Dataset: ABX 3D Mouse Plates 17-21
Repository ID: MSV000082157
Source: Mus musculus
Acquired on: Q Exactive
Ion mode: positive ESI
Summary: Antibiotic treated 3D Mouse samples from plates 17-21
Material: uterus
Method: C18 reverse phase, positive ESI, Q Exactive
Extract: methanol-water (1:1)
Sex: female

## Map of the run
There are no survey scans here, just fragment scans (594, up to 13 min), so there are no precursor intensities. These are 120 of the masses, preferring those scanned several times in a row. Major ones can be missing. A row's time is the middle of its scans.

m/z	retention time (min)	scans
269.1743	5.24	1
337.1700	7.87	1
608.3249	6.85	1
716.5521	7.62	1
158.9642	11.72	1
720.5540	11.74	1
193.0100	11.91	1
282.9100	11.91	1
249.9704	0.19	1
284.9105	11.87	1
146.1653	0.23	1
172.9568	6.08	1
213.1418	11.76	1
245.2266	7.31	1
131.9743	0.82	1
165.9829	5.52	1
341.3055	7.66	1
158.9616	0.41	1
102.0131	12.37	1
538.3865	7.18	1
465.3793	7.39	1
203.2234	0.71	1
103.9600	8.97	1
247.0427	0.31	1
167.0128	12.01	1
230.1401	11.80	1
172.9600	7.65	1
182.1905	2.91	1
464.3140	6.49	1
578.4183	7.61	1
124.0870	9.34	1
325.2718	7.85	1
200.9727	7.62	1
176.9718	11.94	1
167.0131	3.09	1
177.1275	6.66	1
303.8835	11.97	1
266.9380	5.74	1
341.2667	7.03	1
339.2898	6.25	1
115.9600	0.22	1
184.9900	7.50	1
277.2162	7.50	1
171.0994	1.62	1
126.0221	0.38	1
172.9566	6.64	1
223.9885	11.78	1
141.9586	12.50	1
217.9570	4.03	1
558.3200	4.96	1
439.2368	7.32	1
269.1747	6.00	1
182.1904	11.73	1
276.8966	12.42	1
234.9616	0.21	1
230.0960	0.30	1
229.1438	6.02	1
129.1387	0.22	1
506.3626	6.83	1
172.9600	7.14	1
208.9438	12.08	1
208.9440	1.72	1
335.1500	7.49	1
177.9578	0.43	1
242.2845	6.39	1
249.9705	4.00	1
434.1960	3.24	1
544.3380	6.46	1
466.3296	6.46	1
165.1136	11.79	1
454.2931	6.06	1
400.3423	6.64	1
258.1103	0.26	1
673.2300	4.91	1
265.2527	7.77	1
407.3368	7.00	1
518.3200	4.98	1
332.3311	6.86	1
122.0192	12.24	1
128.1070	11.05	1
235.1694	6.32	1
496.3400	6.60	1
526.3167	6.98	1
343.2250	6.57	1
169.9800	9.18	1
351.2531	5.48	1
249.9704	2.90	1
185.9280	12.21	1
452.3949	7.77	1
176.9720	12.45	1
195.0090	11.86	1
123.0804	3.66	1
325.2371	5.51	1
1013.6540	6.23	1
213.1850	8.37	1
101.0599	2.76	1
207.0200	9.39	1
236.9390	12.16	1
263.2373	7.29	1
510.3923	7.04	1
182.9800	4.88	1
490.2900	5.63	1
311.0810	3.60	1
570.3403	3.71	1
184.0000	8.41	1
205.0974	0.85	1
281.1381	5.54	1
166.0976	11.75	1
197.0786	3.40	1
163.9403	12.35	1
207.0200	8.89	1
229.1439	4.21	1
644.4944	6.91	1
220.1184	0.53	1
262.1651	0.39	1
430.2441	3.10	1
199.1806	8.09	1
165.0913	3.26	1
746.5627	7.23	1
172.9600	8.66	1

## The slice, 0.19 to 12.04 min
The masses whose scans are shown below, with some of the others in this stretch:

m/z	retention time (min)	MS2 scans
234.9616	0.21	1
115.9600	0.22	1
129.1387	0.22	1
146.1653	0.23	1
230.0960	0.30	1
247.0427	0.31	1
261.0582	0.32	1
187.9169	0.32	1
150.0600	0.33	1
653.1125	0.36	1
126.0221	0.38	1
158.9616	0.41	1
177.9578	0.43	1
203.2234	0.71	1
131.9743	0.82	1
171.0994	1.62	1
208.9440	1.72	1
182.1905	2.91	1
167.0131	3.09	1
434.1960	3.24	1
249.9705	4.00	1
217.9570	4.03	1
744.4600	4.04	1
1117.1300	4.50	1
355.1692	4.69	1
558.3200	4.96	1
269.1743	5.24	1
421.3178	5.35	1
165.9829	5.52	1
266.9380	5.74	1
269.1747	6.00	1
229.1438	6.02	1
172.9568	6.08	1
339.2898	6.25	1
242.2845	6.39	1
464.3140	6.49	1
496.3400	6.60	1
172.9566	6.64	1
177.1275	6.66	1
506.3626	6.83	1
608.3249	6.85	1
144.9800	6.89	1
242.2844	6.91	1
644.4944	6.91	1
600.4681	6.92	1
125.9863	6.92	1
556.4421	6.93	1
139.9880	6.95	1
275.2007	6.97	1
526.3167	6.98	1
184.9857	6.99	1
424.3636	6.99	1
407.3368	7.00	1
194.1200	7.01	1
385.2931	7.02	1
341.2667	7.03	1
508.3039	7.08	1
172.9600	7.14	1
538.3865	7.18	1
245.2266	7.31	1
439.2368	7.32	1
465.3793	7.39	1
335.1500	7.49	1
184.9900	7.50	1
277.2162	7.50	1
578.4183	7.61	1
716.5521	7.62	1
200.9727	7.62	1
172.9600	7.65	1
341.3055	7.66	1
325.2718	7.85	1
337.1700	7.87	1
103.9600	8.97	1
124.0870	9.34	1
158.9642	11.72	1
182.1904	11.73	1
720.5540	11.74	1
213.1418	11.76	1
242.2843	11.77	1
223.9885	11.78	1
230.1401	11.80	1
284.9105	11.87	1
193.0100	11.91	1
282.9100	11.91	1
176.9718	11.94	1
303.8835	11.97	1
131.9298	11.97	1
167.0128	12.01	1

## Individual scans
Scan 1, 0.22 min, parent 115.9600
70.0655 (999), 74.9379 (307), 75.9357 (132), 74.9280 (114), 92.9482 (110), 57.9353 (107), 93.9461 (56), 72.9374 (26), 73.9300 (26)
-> Likely inorganic or metal-containing ion. Estimated probability 0.65.

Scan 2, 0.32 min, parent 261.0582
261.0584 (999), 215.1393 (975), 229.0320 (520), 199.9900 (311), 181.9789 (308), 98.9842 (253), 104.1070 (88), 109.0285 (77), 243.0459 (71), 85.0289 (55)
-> C8H14NaO8+; most likely C8H14O8 as [M+Na]+. No structure assigned.

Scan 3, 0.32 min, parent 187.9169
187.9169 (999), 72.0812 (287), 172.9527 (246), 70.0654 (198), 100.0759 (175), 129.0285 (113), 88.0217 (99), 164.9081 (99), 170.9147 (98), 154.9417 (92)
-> Formula: undetermined. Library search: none.

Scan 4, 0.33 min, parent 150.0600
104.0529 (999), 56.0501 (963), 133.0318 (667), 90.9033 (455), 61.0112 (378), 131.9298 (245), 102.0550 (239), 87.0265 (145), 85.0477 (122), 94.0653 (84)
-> Formula: undetermined. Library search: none.

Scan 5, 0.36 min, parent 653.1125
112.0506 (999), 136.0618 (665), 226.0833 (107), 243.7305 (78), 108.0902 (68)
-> Tentatively Nc1ccn(C2OC(COP(=O)(O)OC3C(CO)OC(n4cnc5c(N)ncnc54)C3O)C(OP(=O)(O)O)C2O)c(=O)n1 or a related isomer (C19H26N8O14P2, [M+H]+). Estimated probability 0.51.
Fragment ions: 112.0506: C4H6N3O+; 136.0618: C5H6N5+
Structure candidates for C19H26N8O14P2 [M+H]+, most likely first: 22% Nc1ccn(C2OC(COP(=O)(O)OC3C(CO)OC(n4cnc5c(N)ncnc54)C3O)C(OP(=O)(O)O)C2O)c(=O)n1; 10% Nc1ccn(C2OC(COP(=O)(OC3C(O)C(CO)OC3n3cnc4c(N)ncnc43)OP(=O)(O)O)C(O)C2O)c(=O)n1; 8% Nc1ccn(C2OC(COP(=O)(OC3C(CO)OC(n4cnc5c(N)ncnc54)C3O)OP(=O)(O)O)C(O)C2O)c(=O)n1; 7% Nc1ccn(C2OC(COP(=O)(O)OC3C(O)C(COP(=O)(O)O)OC3n3cnc4c(N)ncnc43)C(O)C2O)c(=O)n1; 53% other

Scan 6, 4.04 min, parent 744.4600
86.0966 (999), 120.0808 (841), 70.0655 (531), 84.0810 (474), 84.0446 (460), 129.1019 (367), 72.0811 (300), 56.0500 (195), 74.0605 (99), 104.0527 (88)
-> Formula: undetermined. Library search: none.

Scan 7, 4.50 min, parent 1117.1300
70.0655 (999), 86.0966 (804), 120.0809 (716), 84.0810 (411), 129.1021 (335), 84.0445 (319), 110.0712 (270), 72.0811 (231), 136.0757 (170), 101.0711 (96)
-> Formula: undetermined. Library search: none.

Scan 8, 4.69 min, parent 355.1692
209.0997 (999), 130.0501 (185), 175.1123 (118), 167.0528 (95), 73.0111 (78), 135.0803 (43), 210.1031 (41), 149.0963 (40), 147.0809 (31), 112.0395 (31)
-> Candidate ion formulas, none certain: C17H27N2O4S+ 0.70. Top candidate: [M+H]+ of C17H26N2O4S. Assuming C17H27N2O4S+: fragment formulas: 209.0997 C12H17OS+, 175.1123 C12H15O+, 167.0528 C9H11OS+, 135.0803 C9H11O+, 130.0501 C5H8NO3+, 73.0111 C3H5S+. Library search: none.

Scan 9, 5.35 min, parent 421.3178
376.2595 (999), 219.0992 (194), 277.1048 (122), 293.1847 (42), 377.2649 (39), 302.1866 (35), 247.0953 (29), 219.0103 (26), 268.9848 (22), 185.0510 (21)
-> Precursor loses C2H7N to 376.2595. Candidate ion formulas, none certain: C23H41N4O3+ 0.15. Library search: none.

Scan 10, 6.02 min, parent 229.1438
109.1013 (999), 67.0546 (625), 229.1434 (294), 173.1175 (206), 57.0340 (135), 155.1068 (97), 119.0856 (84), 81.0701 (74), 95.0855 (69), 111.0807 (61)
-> C12H21O4+; most likely C12H20O4 as [M+H]+. No structure assigned. Estimated probability 0.96.
Fragment ions: 57.0340: C3H5O+; 67.0546: C5H7+; 81.0701: C6H9+; 95.0855: C7H11+; 109.1013: C8H13+; 111.0807: C7H11O+; 119.0856: C9H11+; 155.1068: C9H15O2+; 173.1175: C9H17O3+; 229.1434: precursor

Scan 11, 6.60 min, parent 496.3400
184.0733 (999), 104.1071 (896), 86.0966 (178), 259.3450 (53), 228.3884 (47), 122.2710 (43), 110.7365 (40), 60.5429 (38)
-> Composition C24H51NO7P+; not identified further. Estimated probability 1.00.
Fragment ions: 86.0966: C5H12N+; 104.1071: C5H14NO+; 184.0733: C5H15NO4P+

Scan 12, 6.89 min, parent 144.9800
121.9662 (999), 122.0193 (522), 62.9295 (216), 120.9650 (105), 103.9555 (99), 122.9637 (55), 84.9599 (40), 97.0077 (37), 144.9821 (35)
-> Likely inorganic or metal-containing ion. Estimated probability 0.80.

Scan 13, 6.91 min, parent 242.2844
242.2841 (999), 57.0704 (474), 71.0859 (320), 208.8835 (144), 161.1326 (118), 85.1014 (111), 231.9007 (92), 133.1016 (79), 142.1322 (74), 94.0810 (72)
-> Composition C16H36N+; not identified further. Estimated probability 1.00.
Fragment ions: 57.0704: C4H9+; 71.0859: C5H11+; 85.1014: C6H13+; 242.2841: precursor

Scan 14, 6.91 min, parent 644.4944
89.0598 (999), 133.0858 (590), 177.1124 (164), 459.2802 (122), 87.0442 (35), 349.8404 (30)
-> C32H70NO11+; most likely C32H66O11 as [M+NH4]+. No structure assigned. Estimated probability 0.90. Class: Organooxygen compounds.
Fragment ions: 89.0598: C4H9O2+; 133.0858: C6H13O3+; 177.1124: C8H17O4+; 459.2802: C20H43O11+
Structure candidates for C32H66O11 [M+NH4]+, most likely first: 37% CCCCCCCCCCCCOCCOCCOCCOCCOCCOCCOCCOCCOCCOCCO; 6% CC(C)CC(C)CC(CC(C)C)OCCOCCOCCOCCOCCOCCOCCOCCOCCOCCO; 4% CCCCCCCCCCC(C)OCCOCCOCCOCCOCCOCCOCCOCCOCCOCCO (in silico); 53% other

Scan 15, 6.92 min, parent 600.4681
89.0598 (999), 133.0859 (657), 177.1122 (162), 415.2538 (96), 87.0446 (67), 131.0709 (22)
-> Likely Polidocanol, CCCCCCCCCCCCOCCOCCOCCOCCOCCOCCOCCOCCOCCO or a close isomer (C30H62O10, [M+NH4]+). Estimated probability 0.86.
Fragment ions: 87.0446: C4H7O2+; 89.0598: C4H9O2+; 133.0859: C6H13O3+; 177.1122: C8H17O4+; 415.2538: C18H39O10+

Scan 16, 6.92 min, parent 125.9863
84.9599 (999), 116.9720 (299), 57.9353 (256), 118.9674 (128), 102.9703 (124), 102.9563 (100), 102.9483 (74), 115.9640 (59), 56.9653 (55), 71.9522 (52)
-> Likely inorganic or metal-containing ion. Estimated probability 0.80.

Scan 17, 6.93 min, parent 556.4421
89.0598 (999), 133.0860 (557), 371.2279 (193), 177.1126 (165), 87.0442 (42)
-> Likely Octaethylene glycol monododecyl ether, CCCCCCCCCCCCOCCOCCOCCOCCOCCOCCOCCOCCO or a close isomer (C28H58O9, [M+NH4]+). Estimated probability 0.74.
Fragment ions: 87.0442: C4H7O2+; 89.0598: C4H9O2+; 133.0860: C6H13O3+; 177.1126: C8H17O4+; 371.2279: C16H35O9+

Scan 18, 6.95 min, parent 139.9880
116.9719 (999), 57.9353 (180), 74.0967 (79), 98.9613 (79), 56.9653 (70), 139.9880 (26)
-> Likely inorganic or metal-containing ion. This scan alone may not settle the call. Estimated probability 0.78.

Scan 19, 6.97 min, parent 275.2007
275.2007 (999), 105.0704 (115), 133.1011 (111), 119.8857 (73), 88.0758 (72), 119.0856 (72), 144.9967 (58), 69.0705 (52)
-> C18H27O2+; most likely C18H26O2 as [M+H]+. No structure assigned. Estimated probability 0.72.
Fragment ions: 69.0705: C5H9+; 105.0704: C8H9+; 119.0856: C9H11+; 133.1011: C10H13+; 275.2007: precursor
Structure candidates for C18H26O2 [M+H]+, most likely first: 8% Cinmethylin, Cc1ccccc1COC1CC2(C(C)C)CCC1(C)O2; 3% CCC=CCC1C=CC=CCC=CCCCCC(=O)O1 (in silico); 89% other

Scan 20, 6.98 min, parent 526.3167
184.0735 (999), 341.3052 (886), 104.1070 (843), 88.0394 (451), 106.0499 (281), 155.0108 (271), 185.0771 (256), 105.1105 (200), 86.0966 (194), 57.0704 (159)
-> A weak lead: LPS 18:0, C24H48NO9P, [M+H]+. Estimated probability 0.66.
Fragment ions: 57.0704: C4H9+; 86.0966: C5H12N+; 88.0394: C3H6NO2+; 104.1070: C5H14NO+; 106.0499: C3H8NO3+; 155.0108: C3H8O5P+; 184.0735: C5H15NO4P+; 341.3052: C21H41O3+

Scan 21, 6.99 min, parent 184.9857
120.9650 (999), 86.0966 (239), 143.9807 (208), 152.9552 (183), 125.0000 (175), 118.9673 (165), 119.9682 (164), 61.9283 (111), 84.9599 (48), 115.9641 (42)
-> Likely inorganic or metal-containing ion. Estimated probability 0.80.

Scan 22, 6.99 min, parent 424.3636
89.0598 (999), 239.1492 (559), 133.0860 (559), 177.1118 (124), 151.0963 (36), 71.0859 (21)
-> Likely Laureth-5, CCCCCCCCCCCCOCCOCCOCCOCCOCCO or a close isomer (C22H46O6, [M+NH4]+). Estimated probability 0.77.
Fragment ions: 239.1492: C10H23O6+
Structure candidates for C22H46O6 [M+NH4]+, most likely first: 49% Laureth-5, CCCCCCCCCCCCOCCOCCOCCOCCOCCO; 17% CCCCCCCCCCC(C)OCCOCCOCCOCCOCCO; 9% CCCCCCCCCC(CC)OCCOCCOCCOCCOCCO; 4% CCCCCCCC(CCCC)OCCOCCOCCOCCOCCO; 21% other

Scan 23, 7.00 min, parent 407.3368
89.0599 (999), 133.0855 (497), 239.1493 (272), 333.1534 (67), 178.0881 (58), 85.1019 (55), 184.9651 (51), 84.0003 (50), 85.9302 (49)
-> Comes out with scan 22, and together they fit one molecule, C22H46O6, as [M+NH4]+ there and [M+H]+ here. Likely Laureth-5, CCCCCCCCCCCCOCCOCCOCCOCCOCCO or a close isomer (C22H46O6, [M+H]+). Estimated probability 0.71.
Fragment ions: 85.1019: C6H13+; 239.1493: C10H23O6+

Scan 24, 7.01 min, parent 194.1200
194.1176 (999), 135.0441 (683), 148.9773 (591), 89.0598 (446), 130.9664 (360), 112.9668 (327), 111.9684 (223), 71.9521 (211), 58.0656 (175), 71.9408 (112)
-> C11H16NO2+; most likely C11H15NO2 as [M+H]+. No structure assigned.

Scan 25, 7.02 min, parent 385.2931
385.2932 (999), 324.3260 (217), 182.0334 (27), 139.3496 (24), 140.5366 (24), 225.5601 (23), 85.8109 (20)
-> Composition C20H42NaO5+; not identified further. Another ion of the same compound would help confirm this.

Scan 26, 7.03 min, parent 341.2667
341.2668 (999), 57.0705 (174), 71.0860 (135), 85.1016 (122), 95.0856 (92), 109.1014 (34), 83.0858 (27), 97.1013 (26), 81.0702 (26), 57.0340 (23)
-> Tentatively Triethylene Glycol Monododecyl Ether, CCCCCCCCCCCCOCCOCCOCCO or a related isomer (C18H38O4, [M+Na]+). Another ion of the same compound would help confirm this. Estimated probability 0.66.
Fragment ions: 57.0340: C3H5O+; 57.0705: C4H9+; 71.0860: C5H11+; 81.0702: C6H9+; 83.0858: C6H11+; 85.1016: C6H13+; 95.0856: C7H11+; 97.1013: C7H13+; 109.1014: C8H13+; 341.2668: precursor

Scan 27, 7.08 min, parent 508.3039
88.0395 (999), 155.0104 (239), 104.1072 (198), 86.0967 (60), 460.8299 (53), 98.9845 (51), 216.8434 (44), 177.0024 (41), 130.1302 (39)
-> Best ion formula, uncertain: C24H47NO8P+. Estimated probability 0.81.
Fragment ions: 86.0967: C5H12N+; 88.0395: C3H6NO2+; 98.9845: H4O4P+; 104.1072: C5H14NO+; 155.0104: C3H8O5P+

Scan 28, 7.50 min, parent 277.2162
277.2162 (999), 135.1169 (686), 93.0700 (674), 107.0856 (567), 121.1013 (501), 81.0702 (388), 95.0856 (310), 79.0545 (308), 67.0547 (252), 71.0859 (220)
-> Composition C18H29O2+; not identified further. Estimated probability 1.00.
Fragment ions: 67.0547: C5H7+; 71.0859: C5H11+; 79.0545: C6H7+; 81.0702: C6H9+; 93.0700: C7H9+; 95.0856: C7H11+; 107.0856: C8H11+; 121.1013: C9H13+; 135.1169: C10H15+; 277.2162: precursor

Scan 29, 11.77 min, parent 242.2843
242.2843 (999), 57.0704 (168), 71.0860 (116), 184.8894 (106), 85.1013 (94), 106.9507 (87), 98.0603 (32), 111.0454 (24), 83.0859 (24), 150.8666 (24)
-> Composition C16H36N+; not identified further. Estimated probability 1.00.
Fragment ions: 57.0704: C4H9+; 71.0860: C5H11+; 83.0859: C6H11+; 85.1013: C6H13+; 242.2843: precursor

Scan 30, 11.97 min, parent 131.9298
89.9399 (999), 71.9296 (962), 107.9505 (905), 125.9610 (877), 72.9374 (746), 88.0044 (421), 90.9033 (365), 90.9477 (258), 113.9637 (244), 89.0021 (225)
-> Likely inorganic or metal-containing ion. Estimated probability 0.80.

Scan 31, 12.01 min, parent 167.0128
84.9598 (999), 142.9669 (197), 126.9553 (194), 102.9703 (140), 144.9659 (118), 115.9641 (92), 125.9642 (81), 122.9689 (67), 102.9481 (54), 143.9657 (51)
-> Likely inorganic or metal-containing ion. Estimated probability 0.80.

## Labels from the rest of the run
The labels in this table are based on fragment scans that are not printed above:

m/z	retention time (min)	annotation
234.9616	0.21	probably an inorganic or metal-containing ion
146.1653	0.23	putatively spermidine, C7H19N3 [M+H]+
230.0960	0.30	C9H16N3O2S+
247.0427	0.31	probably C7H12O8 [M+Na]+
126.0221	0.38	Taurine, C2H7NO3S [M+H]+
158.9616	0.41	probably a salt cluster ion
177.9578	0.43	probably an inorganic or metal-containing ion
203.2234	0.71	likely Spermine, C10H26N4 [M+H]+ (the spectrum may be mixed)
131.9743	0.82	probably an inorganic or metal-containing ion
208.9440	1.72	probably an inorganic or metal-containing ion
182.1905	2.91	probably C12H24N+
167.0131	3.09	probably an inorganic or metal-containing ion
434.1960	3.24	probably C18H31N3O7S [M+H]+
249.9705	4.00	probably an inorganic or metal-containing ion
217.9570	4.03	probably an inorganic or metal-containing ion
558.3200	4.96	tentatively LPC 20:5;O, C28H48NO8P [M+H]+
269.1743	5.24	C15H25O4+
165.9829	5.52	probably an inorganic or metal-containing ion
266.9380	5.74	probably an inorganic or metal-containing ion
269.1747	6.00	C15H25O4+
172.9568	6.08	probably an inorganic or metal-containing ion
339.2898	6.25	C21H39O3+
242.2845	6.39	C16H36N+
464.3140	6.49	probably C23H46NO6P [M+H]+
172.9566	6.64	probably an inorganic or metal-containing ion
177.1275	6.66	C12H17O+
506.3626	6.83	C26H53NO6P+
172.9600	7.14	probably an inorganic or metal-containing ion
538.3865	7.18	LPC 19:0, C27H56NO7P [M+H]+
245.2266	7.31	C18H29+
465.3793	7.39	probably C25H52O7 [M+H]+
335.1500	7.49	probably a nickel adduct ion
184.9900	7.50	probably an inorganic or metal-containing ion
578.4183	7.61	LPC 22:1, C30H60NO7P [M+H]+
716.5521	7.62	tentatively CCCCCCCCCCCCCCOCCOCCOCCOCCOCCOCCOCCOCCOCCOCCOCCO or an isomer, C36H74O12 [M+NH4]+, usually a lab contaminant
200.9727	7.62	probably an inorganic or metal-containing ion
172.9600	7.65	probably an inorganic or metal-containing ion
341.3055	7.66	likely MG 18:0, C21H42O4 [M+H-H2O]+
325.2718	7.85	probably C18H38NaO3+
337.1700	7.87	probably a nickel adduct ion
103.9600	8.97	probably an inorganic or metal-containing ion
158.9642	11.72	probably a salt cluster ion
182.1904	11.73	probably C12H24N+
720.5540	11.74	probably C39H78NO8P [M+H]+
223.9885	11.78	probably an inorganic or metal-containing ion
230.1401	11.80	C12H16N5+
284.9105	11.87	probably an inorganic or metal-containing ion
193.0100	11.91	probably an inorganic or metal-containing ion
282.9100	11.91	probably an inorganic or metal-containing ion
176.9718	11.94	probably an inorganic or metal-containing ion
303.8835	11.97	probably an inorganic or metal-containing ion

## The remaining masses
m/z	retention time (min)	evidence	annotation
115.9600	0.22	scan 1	probably an inorganic or metal-containing ion
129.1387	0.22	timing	probably [M+H-NH3]+ of the molecule that gives 146.1653 (putatively spermidine)
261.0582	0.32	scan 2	probably C8H14O8 [M+Na]+
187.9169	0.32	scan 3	unlabelled
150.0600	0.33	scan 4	unlabelled
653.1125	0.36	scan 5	tentatively Nc1ccn(C2OC(COP(=O)(O)OC3C(CO)OC(n4cnc5c(N)ncnc54)C3O)C(OP(=O)(O)O)C2O)c(=O)n1 or an isomer, C19H26N8O14P2 [M+H]+
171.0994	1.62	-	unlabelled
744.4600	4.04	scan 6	unlabelled
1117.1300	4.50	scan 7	unlabelled
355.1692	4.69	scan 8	unlabelled
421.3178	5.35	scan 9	unlabelled
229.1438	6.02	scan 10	probably C12H20O4 [M+H]+
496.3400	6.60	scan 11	C24H51NO7P+
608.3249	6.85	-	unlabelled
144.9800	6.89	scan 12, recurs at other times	probably an inorganic or metal-containing ion (perhaps background, or a peak's tail)
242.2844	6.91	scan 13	C16H36N+
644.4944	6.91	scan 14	probably C32H66O11 [M+NH4]+, in a PEG-type series, so probably a contaminant
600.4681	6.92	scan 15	likely Polidocanol or an isomer, C30H62O10 [M+NH4]+, usually a lab contaminant
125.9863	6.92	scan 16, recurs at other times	probably an inorganic or metal-containing ion (perhaps background, or a peak's tail)
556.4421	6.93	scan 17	likely Octaethylene glycol monododecyl ether or an isomer, C28H58O9 [M+NH4]+, usually a lab contaminant
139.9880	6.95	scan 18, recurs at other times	probably an inorganic or metal-containing ion (perhaps background, or a peak's tail)
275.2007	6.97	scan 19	probably C18H26O2 [M+H]+
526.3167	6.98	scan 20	tentatively LPS 18:0, C24H48NO9P [M+H]+
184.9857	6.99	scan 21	probably an inorganic or metal-containing ion
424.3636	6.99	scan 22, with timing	probably [M+NH4]+ of the molecule that gives 407.3368 (likely Laureth-5 or an isomer), usually a lab contaminant
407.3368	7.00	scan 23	likely Laureth-5 or an isomer, C22H46O6 [M+H]+, usually a lab contaminant
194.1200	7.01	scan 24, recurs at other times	probably C11H15NO2 [M+H]+ (perhaps background, or a peak's tail)
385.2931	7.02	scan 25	probably C20H42NaO5+
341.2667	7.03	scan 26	tentatively Triethylene Glycol Monododecyl Ether or an isomer, C18H38O4 [M+Na]+, usually a lab contaminant
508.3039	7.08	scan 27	tentatively C24H47NO8P+
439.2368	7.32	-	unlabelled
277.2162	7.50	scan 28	C18H29O2+
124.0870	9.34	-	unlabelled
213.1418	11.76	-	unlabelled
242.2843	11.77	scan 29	C16H36N+
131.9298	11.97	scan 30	probably an inorganic or metal-containing ion
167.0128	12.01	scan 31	probably an inorganic or metal-containing ion

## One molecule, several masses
- At 0.23 min, 2 masses probably come from one molecule, putatively spermidine (C7H19N3): 146.1653 [M+H]+ and 129.1387 [M+H-NH3]+.
- At 7.00 min, 2 masses probably come from one molecule, likely Laureth-5 or an isomer (C22H46O6), usually a lab contaminant: 407.3368 [M+H]+ and 424.3636 [M+NH4]+.